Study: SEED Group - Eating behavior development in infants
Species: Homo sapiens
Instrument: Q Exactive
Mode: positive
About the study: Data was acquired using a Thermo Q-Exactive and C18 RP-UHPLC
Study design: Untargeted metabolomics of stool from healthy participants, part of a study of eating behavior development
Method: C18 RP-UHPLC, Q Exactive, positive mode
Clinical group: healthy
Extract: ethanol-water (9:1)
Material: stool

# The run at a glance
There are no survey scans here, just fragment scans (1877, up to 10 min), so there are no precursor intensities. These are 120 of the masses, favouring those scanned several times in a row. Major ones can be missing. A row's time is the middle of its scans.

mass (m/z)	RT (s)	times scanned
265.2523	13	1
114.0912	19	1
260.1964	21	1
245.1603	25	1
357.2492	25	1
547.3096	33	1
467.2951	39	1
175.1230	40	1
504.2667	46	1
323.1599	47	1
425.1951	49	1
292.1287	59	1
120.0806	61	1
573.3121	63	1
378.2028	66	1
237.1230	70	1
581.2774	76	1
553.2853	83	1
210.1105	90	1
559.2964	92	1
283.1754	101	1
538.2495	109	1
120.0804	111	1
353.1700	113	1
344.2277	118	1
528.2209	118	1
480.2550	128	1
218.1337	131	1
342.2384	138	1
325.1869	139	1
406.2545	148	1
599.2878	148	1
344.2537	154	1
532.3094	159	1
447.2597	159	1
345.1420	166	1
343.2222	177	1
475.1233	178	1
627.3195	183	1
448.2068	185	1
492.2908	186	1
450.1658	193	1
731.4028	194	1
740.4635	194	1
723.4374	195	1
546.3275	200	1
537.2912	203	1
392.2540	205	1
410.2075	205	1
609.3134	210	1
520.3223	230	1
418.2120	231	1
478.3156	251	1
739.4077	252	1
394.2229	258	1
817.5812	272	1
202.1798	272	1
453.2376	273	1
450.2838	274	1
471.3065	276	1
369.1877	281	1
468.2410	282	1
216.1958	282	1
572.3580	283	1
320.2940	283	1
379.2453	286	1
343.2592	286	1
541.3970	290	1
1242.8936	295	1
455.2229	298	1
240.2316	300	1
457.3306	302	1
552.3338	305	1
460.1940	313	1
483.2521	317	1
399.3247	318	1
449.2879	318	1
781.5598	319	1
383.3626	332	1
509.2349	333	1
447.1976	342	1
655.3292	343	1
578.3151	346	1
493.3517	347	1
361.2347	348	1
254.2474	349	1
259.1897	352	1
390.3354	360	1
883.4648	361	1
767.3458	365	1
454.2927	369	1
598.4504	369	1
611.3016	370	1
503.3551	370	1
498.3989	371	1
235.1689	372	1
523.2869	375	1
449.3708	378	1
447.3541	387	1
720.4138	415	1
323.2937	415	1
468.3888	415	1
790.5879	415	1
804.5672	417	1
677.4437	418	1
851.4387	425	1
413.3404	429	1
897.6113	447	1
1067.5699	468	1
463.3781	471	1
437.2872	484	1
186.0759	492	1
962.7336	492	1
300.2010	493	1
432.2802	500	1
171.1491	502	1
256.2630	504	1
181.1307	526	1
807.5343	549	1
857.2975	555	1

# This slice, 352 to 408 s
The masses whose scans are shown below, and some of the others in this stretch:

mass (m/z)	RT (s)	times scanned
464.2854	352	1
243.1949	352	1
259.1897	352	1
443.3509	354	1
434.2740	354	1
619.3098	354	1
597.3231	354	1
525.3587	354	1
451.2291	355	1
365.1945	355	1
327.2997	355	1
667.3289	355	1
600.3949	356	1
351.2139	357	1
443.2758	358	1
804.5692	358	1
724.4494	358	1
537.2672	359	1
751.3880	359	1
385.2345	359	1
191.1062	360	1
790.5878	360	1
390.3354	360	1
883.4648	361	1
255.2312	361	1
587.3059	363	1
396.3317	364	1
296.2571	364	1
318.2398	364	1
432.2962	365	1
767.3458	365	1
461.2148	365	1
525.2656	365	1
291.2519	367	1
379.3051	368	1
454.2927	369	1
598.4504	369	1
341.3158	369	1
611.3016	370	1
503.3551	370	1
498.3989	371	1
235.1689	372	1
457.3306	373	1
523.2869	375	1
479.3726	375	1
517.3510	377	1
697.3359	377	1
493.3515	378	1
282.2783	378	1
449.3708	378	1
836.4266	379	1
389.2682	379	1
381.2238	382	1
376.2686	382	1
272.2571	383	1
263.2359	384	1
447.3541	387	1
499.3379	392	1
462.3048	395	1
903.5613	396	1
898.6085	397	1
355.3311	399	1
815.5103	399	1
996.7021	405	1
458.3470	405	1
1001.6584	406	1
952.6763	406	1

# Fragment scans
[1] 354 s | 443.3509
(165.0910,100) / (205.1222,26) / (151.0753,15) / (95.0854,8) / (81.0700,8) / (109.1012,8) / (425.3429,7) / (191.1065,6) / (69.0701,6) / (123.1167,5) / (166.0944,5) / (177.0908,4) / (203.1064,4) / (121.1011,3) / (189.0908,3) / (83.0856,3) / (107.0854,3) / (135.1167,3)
Composition C29H47O3+; not identified further. (p = 1.00). Likely class: Prenol lipids.
Annotated peaks:
- 425.3429 C29H45O2+
- 205.1222 C13H17O2+
- 191.1065 C12H15O2+
- 165.0910 C10H13O2+
- 151.0753 C9H11O2+
- 123.1167 C9H15+
- 109.1012 C8H13+
- 95.0854 C7H11+
- 81.0700 C6H9+
- 69.0701 C5H9+

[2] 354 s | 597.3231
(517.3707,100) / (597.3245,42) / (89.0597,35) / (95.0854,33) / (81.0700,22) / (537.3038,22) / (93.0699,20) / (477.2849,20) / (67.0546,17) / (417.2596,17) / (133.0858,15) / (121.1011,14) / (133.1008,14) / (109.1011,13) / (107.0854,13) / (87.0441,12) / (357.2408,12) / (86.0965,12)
Losses from the precursor: C2H4O2 to 537.3038, C6H12O6 to 417.2596. Small ions: 133.1008 C10H13+, 133.0858 C6H13O3+, 121.1011 C9H13+, 109.1011 C8H13+, 107.0854 C8H11+, 95.0854 C7H11+, 93.0699 C7H9+, 89.0597 C4H9O2+, 87.0441 C4H7O2+, 86.0965 C5H12N+, 81.0700 C6H9+, 67.0546 C5H7+. Commonly read as 133.0858 (polyethylene glycol unit), 89.0597 (polyethylene glycol unit), though other structures fit. No confident formula. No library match.

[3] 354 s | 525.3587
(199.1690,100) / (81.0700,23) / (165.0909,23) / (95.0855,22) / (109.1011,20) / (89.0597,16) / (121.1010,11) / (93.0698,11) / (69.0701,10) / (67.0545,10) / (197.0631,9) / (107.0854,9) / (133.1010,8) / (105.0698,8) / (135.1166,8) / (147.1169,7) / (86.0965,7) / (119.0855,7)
Likely formula C26H52O10 ([M+H]+, ion C26H53O10+). (p = 0.94).
Annotated peaks:
- 199.1690 C12H23O2+
- 165.0909 C10H13O2+
- 147.1169 C11H15+
- 135.1166 C10H15+
- 133.1010 C10H13+
- 121.1010 C9H13+
- 119.0855 C9H11+
- 109.1011 C8H13+
- 107.0854 C8H11+
- 105.0698 C8H9+
- 95.0855 C7H11+
- 93.0698 C7H9+
- 89.0597 C4H9O2+
- 81.0700 C6H9+
- 69.0701 C5H9+
- 67.0545 C5H7+
Candidates for C26H52O10 [M+H]+, with the chance of each:
- CCCCCCCCCC(=O)OCCOCCOCCOCCOCCOCCOCCOCCO: 40%
- other: 60%

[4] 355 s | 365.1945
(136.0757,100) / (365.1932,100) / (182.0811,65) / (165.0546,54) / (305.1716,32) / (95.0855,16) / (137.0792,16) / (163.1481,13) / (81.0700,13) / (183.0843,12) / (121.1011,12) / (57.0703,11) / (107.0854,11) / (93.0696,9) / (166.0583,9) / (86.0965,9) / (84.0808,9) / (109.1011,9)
Likely formula C18H30O6 ([M+Na]+, ion C18H30NaO6+).

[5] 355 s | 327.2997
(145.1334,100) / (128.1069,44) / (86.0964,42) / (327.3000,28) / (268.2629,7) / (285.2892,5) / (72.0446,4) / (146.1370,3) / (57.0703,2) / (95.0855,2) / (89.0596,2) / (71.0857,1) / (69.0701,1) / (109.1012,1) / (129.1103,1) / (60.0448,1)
Likely formula C19H38N2O2 ([M+H]+, ion C19H39N2O2+). (p = 0.99). Likely class: Carboximidic acids and derivatives.
Annotated peaks:
- 327.3000 C19H39N2O2+ (precursor)
- 285.2892 C17H37N2O+
- 268.2629 C17H34NO+
- 145.1334 C7H17N2O+
- 128.1069 C7H14NO+
- 86.0964 C5H12N+
- 72.0446 C3H6NO+
Candidates for C19H38N2O2 [M+H]+, with the chance of each:
- CCCCCCCCCCCC(=O)NCCCCCNC(C)=O (in silico): 21%
- other: 79%

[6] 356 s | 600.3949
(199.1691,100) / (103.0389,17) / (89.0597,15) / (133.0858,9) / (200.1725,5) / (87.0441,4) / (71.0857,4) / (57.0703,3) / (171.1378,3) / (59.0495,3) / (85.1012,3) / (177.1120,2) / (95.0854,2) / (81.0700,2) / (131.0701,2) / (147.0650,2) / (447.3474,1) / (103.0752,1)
Likely formula C28H54O12 ([M+NH4]+, ion C28H58NO12+). (p = 0.99).
Annotated peaks:
- 199.1691 C12H23O2+
- 133.0858 C6H13O3+
- 103.0389 C4H7O3+
- 89.0597 C4H9O2+
- 87.0441 C4H7O2+
Candidates for C28H54O12 [M+NH4]+, with the chance of each:
- CCCCCCCCCC(=O)OCCOCCOCCOCCOCCOCCOCCOCCOCC(=O)O: 26%
- CCCCCCCCCC(=O)OCCOC(=O)COCCOCCOCCOCCOCCOCCOCCO (in silico): 5%
- other: 69%

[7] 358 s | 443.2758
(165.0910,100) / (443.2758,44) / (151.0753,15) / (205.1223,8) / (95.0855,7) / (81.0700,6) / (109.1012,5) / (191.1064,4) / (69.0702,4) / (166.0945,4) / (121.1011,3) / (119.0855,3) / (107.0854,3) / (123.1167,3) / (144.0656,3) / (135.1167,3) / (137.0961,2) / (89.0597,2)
Best ion formula, uncertain: C25H40NaO5+. (p = 0.59).
Annotated peaks:
- 443.2758 C25H40NaO5+ (precursor)
- 205.1223 C13H17O2+
- 191.1064 C12H15O2+
- 165.0910 C10H13O2+
- 151.0753 C9H11O2+
- 109.1012 C8H13+
- 95.0855 C7H11+
- 81.0700 C6H9+
- 69.0702 C5H9+

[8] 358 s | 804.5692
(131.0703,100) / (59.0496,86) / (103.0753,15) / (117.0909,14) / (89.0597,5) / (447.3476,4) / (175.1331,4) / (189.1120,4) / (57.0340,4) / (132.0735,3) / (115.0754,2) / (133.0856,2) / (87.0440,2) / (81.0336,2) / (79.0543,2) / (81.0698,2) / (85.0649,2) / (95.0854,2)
Best ion formula, uncertain: C39H82NO15+. (p = 0.69).
Annotated peaks:
- 175.1331 C9H19O3+
- 131.0703 C6H11O3+
- 117.0909 C6H13O2+
- 103.0753 C5H11O2+
- 89.0597 C4H9O2+
- 59.0496 C3H7O+
Candidates for C39H78O15 [M+NH4]+, with the chance of each:
- CC(O)COC(C)COC(C)COC(C)COC(C)COC(C)COC(C)COC(C)COC(C)COC(C)COC(C)COC(C)COC(C)C(=O)O (in silico): 11%
- CC(O)COC(C)COC(C)COC(C)COC(C)COC(C)COC(C)COC(C)COC(C)COC(C)COC(C)COC(C)COCCC(=O)O: 6%
- other: 83%

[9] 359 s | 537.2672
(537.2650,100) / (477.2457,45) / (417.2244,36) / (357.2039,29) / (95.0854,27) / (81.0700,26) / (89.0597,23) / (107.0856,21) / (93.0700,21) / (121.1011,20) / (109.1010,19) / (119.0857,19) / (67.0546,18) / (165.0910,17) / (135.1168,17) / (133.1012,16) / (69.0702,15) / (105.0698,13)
Losses from the precursor: C2H4O2 to 477.2457, C6H12O6 to 357.2039. Small ions: 135.1168 C10H15+, 133.1012 C10H13+, 121.1011 C9H13+, 119.0857 C9H11+, 109.1010 C8H13+, 107.0856 C8H11+, 105.0698 C8H9+, 95.0854 C7H11+, 93.0700 C7H9+, 89.0597 C4H9O2+, 81.0700 C6H9+, 69.0702 C5H9+, 67.0546 C5H7+. Commonly read as 89.0597 (polyethylene glycol unit), though other structures fit. No confident formula. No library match.

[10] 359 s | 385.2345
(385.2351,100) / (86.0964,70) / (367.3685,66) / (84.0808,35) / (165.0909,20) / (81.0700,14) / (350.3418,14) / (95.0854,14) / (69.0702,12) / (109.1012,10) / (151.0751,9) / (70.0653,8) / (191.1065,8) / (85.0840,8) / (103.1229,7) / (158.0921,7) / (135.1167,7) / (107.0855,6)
Small ions: 158.0921 C6H12N3O2+, 135.1167 C10H15+, 109.1012 C8H13+, 107.0855 C8H11+, 103.1229 C5H15N2+, 95.0854 C7H11+, 86.0964 C5H12N+, 84.0808 C5H10N+, 81.0700 C6H9+, 70.0653 C4H8N+, 69.0702 C5H9+. Commonly read as 86.0964 (leucine or isoleucine immonium), 84.0808 (lysine or pipecolate immonium), though other structures fit. No confident formula. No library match.

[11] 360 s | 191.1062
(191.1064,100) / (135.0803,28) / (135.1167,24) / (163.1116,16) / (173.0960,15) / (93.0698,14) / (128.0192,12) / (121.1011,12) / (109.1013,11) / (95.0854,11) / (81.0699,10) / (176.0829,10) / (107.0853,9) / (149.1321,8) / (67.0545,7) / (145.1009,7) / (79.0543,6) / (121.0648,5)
Precursor ion composition C12H15O2+; no structure assigned.
Annotated peaks:
- 191.1064 C12H15O2+ (precursor)
- 176.0829 C11H12O2+•
- 173.0960 C12H13O+
- 163.1116 C11H15O+
- 145.1009 C11H13+
- 135.1167 C10H15+
- 135.0803 C9H11O+
- 121.1011 C9H13+
- 121.0648 C8H9O+
- 109.1013 C8H13+
- 107.0853 C8H11+
- 95.0854 C7H11+
- 93.0698 C7H9+
- 81.0699 C6H9+
- 79.0543 C6H7+
- 67.0545 C5H7+

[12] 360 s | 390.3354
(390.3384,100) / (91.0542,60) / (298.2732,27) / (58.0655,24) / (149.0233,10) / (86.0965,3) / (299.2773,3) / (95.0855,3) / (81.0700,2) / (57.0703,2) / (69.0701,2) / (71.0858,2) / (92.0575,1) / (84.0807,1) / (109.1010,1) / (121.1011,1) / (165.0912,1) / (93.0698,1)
Likely formula C25H44NO2 ([M]+, ion C25H44NO2+). (p = 0.92). Likely class: Benzene and substituted derivatives.
Annotated peaks:
- 390.3384 C25H44NO2+ (precursor)
- 298.2732 C18H36NO2+
- 95.0855 C7H11+
- 91.0542 C7H7+
- 86.0965 C5H12N+
- 81.0700 C6H9+
- 58.0655 C3H8N+
Candidates for C25H44NO2 [M]+, with the chance of each:
- C[N+](C)(CCCCCCCCCCCCCCCC(=O)O)Cc1ccccc1 (in silico): 20%
- COC(=O)CCCCCCCCCCCCCC[N+](C)(C)Cc1ccccc1 (in silico): 3%
- other: 77%

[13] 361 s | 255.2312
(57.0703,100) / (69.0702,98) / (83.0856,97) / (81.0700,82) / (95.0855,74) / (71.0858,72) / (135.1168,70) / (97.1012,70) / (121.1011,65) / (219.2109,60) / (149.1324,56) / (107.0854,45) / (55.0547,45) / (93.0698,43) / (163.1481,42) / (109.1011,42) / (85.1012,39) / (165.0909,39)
Putatively 16-hydroxypalmitic acid (C16H32O3, [M+H-H2O]+): C(CCCCCCO)CCCCCCCCC(=O)O The spectrum does not place double bonds or branches. Class: Lipids and lipid-like molecules / Fatty Acyls.
Annotated peaks:
- 219.2109 C16H27+
- 135.1168 C10H15+
- 121.1011 C9H13+
- 109.1011 C8H13+
- 107.0854 C8H11+
- 97.1012 C7H13+
- 95.0855 C7H11+
- 93.0698 C7H9+
- 85.1012 C6H13+
- 83.0856 C6H11+
- 81.0700 C6H9+
- 71.0858 C5H11+
- 69.0702 C5H9+
- 57.0703 C4H9+
- 55.0547 C4H7+

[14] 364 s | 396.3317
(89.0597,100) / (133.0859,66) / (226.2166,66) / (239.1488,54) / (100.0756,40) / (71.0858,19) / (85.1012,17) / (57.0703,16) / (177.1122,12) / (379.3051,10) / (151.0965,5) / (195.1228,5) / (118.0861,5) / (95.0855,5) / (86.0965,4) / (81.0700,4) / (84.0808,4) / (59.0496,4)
Composition C20H46NO6+; not identified further. (p = 1.00). Likely class: Organooxygen compounds.
Annotated peaks:
- 379.3051 C20H43O6+
- 239.1488 C10H23O6+
- 195.1228 C8H19O5+
- 177.1122 C8H17O4+
- 151.0965 C6H15O4+
- 133.0859 C6H13O3+
- 95.0855 C7H11+
- 89.0597 C4H9O2+
- 85.1012 C6H13+
- 81.0700 C6H9+
- 71.0858 C5H11+
- 57.0703 C4H9+

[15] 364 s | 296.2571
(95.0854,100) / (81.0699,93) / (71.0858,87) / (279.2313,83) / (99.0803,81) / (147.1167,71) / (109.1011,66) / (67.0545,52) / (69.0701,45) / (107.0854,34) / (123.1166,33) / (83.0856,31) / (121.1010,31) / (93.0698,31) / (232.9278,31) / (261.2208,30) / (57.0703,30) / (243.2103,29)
Composition C18H34NO2+; not identified further. (p = 0.99).
Annotated peaks:
- 279.2313 C18H31O2+
- 261.2208 C18H29O+
- 243.2103 C18H27+
- 147.1167 C11H15+
- 123.1166 C9H15+
- 121.1010 C9H13+
- 109.1011 C8H13+
- 107.0854 C8H11+
- 99.0803 C6H11O+
- 95.0854 C7H11+
- 93.0698 C7H9+
- 83.0856 C6H11+
- 81.0699 C6H9+
- 71.0858 C5H11+
- 69.0701 C5H9+
- 67.0545 C5H7+
- 57.0703 C4H9+

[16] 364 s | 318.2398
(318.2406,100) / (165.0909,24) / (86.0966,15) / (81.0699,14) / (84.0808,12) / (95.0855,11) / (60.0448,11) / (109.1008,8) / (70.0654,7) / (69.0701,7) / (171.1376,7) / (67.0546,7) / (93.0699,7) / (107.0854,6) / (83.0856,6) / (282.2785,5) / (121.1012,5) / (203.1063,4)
Composition C18H33NNaO2+; not identified further. Another ion of the same compound would help confirm this. (p = 0.91).
Annotated peaks:
- 318.2406 C18H33NNaO2+ (precursor)
- 171.1376 C10H19O2+
- 165.0909 C10H13O2+
- 121.1012 C9H13+
- 109.1008 C8H13+
- 107.0854 C8H11+
- 95.0855 C7H11+
- 93.0699 C7H9+
- 86.0966 C5H12N+
- 84.0808 C5H10N+
- 83.0856 C6H11+
- 81.0699 C6H9+
- 70.0654 C4H8N+
- 69.0701 C5H9+
- 67.0546 C5H7+
- 60.0448 C2H6NO+

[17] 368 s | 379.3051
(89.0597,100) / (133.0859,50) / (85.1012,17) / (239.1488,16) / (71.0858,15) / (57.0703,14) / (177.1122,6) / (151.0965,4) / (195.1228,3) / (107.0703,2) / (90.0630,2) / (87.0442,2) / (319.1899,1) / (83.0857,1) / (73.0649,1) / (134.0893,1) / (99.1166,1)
[M+H]+ of C20H42O6; a weak lead is 2-[2-[2-[2-(2-decoxyethoxy)ethoxy]ethoxy]ethoxy]ethanol, CCCCCCCCCCOCCOCCOCCOCCOCCO or something close to it. (p = 0.63). Likely class: Organooxygen compounds.
Annotated peaks:
- 239.1488 C10H23O6+
- 177.1122 C8H17O4+
- 133.0859 C6H13O3+
- 89.0597 C4H9O2+
- 85.1012 C6H13+
- 71.0858 C5H11+
- 57.0703 C4H9+

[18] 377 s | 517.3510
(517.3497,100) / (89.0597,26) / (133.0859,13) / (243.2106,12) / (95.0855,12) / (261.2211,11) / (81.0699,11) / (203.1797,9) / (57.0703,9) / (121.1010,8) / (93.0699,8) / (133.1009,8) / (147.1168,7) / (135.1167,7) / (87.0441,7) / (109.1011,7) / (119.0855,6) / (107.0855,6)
Small ions: 147.1168 C11H15+, 135.1167 C10H15+, 133.1009 C10H13+, 133.0859 C6H13O3+, 121.1010 C9H13+, 119.0855 C9H11+, 109.1011 C8H13+, 107.0855 C8H11+, 95.0855 C7H11+, 93.0699 C7H9+, 89.0597 C4H9O2+, 87.0441 C4H7O2+, 81.0699 C6H9+, 57.0703 C4H9+. Commonly read as 133.0859 (polyethylene glycol unit), 89.0597 (polyethylene glycol unit), though other structures fit. No confident formula. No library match.

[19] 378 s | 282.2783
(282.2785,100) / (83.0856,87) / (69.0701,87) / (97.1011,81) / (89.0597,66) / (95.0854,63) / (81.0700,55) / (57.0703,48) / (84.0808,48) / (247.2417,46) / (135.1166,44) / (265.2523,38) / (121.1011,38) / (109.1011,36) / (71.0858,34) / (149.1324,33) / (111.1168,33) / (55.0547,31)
Composition C18H36NO+; not identified further. (p = 1.00). Likely class: Fatty Acyls.
Annotated peaks:
- 282.2785 C18H36NO+ (precursor)
- 265.2523 C18H33O+
- 247.2417 C18H31+
- 149.1324 C11H17+
- 135.1166 C10H15+
- 121.1011 C9H13+
- 111.1168 C8H15+
- 109.1011 C8H13+
- 97.1011 C7H13+
- 95.0854 C7H11+
- 84.0808 C5H10N+
- 83.0856 C6H11+
- 81.0700 C6H9+
- 71.0858 C5H11+
- 69.0701 C5H9+
- 57.0703 C4H9+
- 55.0547 C4H7+

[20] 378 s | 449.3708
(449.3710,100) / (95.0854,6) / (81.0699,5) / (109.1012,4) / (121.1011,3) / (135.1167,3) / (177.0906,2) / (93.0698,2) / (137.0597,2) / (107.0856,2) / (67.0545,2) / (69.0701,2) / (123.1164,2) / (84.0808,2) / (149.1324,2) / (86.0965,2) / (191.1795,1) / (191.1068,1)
Likely formula C25H50N2O3 ([M+Na]+, ion C25H50N2NaO3+). Another ion of the same compound would help confirm this. (p = 0.87).
Annotated peaks:
- 449.3710 C25H50N2NaO3+ (precursor)
- 191.1795 C14H23+
- 191.1068 C12H15O2+
- 177.0906 C11H13O2+
- 149.1324 C11H17+
- 137.0597 C8H9O2+
- 135.1167 C10H15+
- 123.1164 C9H15+
- 121.1011 C9H13+
- 109.1012 C8H13+
- 107.0856 C8H11+
- 95.0854 C7H11+
- 93.0698 C7H9+
- 86.0965 C5H12N+
- 84.0808 C5H10N+
- 81.0699 C6H9+
- 69.0701 C5H9+
- 67.0545 C5H7+

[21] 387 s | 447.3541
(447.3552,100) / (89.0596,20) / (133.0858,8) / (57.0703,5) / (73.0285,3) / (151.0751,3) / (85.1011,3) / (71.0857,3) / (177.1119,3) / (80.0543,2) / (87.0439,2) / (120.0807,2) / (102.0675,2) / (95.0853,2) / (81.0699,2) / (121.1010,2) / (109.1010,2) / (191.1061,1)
Small ions: 133.0858 C6H13O3+, 121.1010 C9H13+, 120.0807 C8H10N+, 109.1010 C8H13+, 95.0853 C7H11+, 89.0596 C4H9O2+, 87.0439 C4H7O2+, 85.1011 C6H13+, 81.0699 C6H9+, 73.0285 C3H5O2+, 71.0857 C5H11+, 57.0703 C4H9+. Commonly read as 133.0858 (polyethylene glycol unit), 89.0596 (polyethylene glycol unit), though other structures fit. No confident formula. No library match.

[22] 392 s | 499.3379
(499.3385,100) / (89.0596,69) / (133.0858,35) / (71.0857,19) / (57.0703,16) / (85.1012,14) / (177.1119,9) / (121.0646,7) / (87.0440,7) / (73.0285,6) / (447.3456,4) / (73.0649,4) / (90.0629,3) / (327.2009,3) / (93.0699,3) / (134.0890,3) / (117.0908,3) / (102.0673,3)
Best ion formula, uncertain: C29H48NaO5+. Another ion of the same compound would help confirm this. (p = 0.64).
Annotated peaks:
- 499.3385 C29H48NaO5+ (precursor)
- 121.0646 C8H9O+
- 117.0908 C6H13O2+
- 93.0699 C7H9+
- 87.0440 C4H7O2+
- 85.1012 C6H13+
- 73.0649 C4H9O+
- 73.0285 C3H5O2+
- 71.0857 C5H11+
- 57.0703 C4H9+

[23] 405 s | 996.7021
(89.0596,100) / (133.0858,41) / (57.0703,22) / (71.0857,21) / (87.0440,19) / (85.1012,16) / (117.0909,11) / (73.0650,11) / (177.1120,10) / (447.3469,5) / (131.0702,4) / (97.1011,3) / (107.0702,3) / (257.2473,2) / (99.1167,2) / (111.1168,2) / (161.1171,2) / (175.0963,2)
Likely formula C48H98O19 ([M+NH4]+, ion C48H102NO19+). (p = 0.78).
Annotated peaks:
- 447.3469 C28H47O4+
- 177.1120 C8H17O4+
- 133.0858 C6H13O3+
- 131.0702 C6H11O3+
- 117.0909 C6H13O2+
- 89.0596 C4H9O2+
- 87.0440 C4H7O2+
- 85.1012 C6H13+
- 73.0650 C4H9O+
- 71.0857 C5H11+
- 57.0703 C4H9+

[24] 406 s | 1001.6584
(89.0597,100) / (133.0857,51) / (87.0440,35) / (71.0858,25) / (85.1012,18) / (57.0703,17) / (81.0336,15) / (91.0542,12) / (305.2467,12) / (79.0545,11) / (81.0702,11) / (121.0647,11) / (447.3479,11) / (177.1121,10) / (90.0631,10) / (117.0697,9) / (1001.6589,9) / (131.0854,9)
Appears at about the same time as scan 23, and together they fit one molecule, C48H98O19, as [M+NH4]+ there and [M+Na]+ here. The ion is then C48H98NaO19+.
Annotated peaks:
- 1001.6589 C48H98NaO19+ (precursor)
- 447.3479 C28H47O4+
- 305.2467 C20H33O2+
- 177.1121 C8H17O4+
- 133.0857 C6H13O3+
- 131.0854 C10H11+
- 121.0647 C8H9O+
- 117.0697 C9H9+
- 91.0542 C7H7+
- 89.0597 C4H9O2+
- 87.0440 C4H7O2+
- 85.1012 C6H13+
- 81.0702 C6H9+
- 81.0336 C5H5O+
- 79.0545 C6H7+
- 71.0858 C5H11+
- 57.0703 C4H9+

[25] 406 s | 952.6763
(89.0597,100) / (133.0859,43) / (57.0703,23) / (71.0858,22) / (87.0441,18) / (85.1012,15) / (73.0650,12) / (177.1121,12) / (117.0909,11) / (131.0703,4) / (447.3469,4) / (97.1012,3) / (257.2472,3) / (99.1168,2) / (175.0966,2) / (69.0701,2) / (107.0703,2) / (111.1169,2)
[M+NH4]+ of C46H94O18; a weak lead is CCCCCCCCCCCCOCCOCCOCCOCCOCCOCCOCCOCCOCCOCCOCCOCCOCCOCCOCCOCCOCCO or something close to it. (p = 0.54).
Annotated peaks:
- 447.3469 C28H47O4+
- 177.1121 C8H17O4+
- 133.0859 C6H13O3+
- 131.0703 C6H11O3+
- 117.0909 C6H13O2+
- 89.0597 C4H9O2+
- 87.0441 C4H7O2+
- 85.1012 C6H13+
- 73.0650 C4H9O+
- 71.0858 C5H11+
- 57.0703 C4H9+

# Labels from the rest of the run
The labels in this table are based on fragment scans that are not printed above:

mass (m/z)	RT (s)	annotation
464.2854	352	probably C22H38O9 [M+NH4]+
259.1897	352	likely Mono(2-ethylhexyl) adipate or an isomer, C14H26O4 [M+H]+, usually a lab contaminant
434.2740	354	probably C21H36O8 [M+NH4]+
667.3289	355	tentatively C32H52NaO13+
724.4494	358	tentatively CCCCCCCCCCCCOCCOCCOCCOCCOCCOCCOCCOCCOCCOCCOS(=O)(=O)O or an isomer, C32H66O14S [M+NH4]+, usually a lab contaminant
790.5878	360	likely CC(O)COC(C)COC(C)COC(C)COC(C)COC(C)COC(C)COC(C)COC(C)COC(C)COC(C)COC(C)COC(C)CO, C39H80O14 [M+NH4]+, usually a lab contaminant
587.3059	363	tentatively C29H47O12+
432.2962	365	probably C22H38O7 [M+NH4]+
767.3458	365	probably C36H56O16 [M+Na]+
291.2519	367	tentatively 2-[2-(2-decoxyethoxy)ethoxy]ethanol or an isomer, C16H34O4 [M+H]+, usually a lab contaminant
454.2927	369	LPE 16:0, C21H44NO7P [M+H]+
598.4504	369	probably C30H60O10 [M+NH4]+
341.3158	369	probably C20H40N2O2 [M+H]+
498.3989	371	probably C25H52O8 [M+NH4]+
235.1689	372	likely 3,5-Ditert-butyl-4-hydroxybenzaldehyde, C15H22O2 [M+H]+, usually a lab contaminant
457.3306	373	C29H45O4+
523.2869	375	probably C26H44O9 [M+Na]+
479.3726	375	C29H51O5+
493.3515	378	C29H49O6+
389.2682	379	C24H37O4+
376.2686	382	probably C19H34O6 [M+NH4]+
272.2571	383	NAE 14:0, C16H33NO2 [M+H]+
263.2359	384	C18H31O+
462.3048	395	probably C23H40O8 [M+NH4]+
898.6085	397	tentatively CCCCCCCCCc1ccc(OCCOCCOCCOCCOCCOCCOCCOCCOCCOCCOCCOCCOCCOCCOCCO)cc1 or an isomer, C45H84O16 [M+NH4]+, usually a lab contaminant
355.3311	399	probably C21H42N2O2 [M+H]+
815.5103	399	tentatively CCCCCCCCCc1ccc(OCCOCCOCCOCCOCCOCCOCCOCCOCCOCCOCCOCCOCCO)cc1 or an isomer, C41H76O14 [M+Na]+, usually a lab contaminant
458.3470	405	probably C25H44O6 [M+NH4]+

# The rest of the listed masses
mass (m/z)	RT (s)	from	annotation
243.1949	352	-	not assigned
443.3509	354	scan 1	C29H47O3+
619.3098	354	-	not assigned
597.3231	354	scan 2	not assigned
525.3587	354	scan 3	probably C26H52O10 [M+H]+
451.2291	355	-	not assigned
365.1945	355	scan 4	probably C18H30O6 [M+Na]+
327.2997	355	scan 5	probably C19H38N2O2 [M+H]+
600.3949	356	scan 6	probably C28H54O12 [M+NH4]+
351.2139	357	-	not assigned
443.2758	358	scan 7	tentatively C25H40NaO5+
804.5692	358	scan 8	tentatively C39H82NO15+
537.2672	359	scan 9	not assigned
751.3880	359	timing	probably [M+2Na-H]+ of the molecule that gives 724.4494 (C32H66O14S), usually a lab contaminant
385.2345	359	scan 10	not assigned
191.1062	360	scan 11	C12H15O2+
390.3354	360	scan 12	probably C25H44NO2 [M]+
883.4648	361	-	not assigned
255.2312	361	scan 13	putatively 16-hydroxypalmitic acid or an isomer, C16H32O3 [M+H-H2O]+
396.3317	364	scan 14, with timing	probably [M+NH4]+ of the molecule that gives 379.3051 (C20H42O6), usually a lab contaminant
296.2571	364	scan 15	C18H34NO2+
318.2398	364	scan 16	probably C18H33NNaO2+
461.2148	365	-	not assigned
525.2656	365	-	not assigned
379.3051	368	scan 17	tentatively 2-[2-[2-[2-(2-decoxyethoxy)ethoxy]ethoxy]ethoxy]ethanol or an isomer, C20H42O6 [M+H]+, usually a lab contaminant
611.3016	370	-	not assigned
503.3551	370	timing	probably [M+Na]+ of the molecule that gives 498.3989 (C25H52O8)
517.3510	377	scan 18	not assigned
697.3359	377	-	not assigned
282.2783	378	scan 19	C18H36NO+
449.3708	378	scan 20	probably C25H50N2O3 [M+Na]+
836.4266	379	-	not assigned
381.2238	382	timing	probably [M+Na]+ of the molecule that gives 376.2686 (C19H34O6)
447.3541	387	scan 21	not assigned
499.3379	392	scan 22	tentatively C29H48NaO5+
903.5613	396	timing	probably [M+Na]+ of the molecule that gives 898.6085 (C45H84O16), usually a lab contaminant
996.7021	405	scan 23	probably C48H98O19 [M+NH4]+
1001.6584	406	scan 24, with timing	probably [M+Na]+ of the molecule that gives 996.7021 (C48H98O19)
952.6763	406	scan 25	tentatively CCCCCCCCCCCCOCCOCCOCCOCCOCCOCCOCCOCCOCCOCCOCCOCCOCCOCCOCCOCCOCCO or an isomer, C46H94O18 [M+NH4]+, usually a lab contaminant

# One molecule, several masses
- At 358 s, 2 masses probably come from one molecule, tentatively CCCCCCCCCCCCOCCOCCOCCOCCOCCOCCOCCOCCOCCOCCOS(=O)(=O)O or an isomer (C32H66O14S), usually a lab contaminant: 724.4494 [M+NH4]+ and 751.3880 [M+2Na-H]+.
- At 368 s, 2 masses probably come from one molecule, tentatively 2-[2-[2-[2-(2-decoxyethoxy)ethoxy]ethoxy]ethoxy]ethanol or an isomer (C20H42O6), usually a lab contaminant: 379.3051 [M+H]+ and 396.3317 [M+NH4]+.
- At 371 s, 2 masses probably come from one molecule, C25H52O8: 498.3989 [M+NH4]+ and 503.3551 [M+Na]+.
- At 382 s, 2 masses probably come from one molecule, C19H34O6: 376.2686 [M+NH4]+ and 381.2238 [M+Na]+.
- At 397 s, 2 masses probably come from one molecule, tentatively CCCCCCCCCc1ccc(OCCOCCOCCOCCOCCOCCOCCOCCOCCOCCOCCOCCOCCOCCOCCO)cc1 or an isomer (C45H84O16), usually a lab contaminant: 898.6085 [M+NH4]+ and 903.5613 [M+Na]+.
- At 405 s, 2 masses probably come from one molecule, C48H98O19: 996.7021 [M+NH4]+ and 1001.6584 [M+Na]+.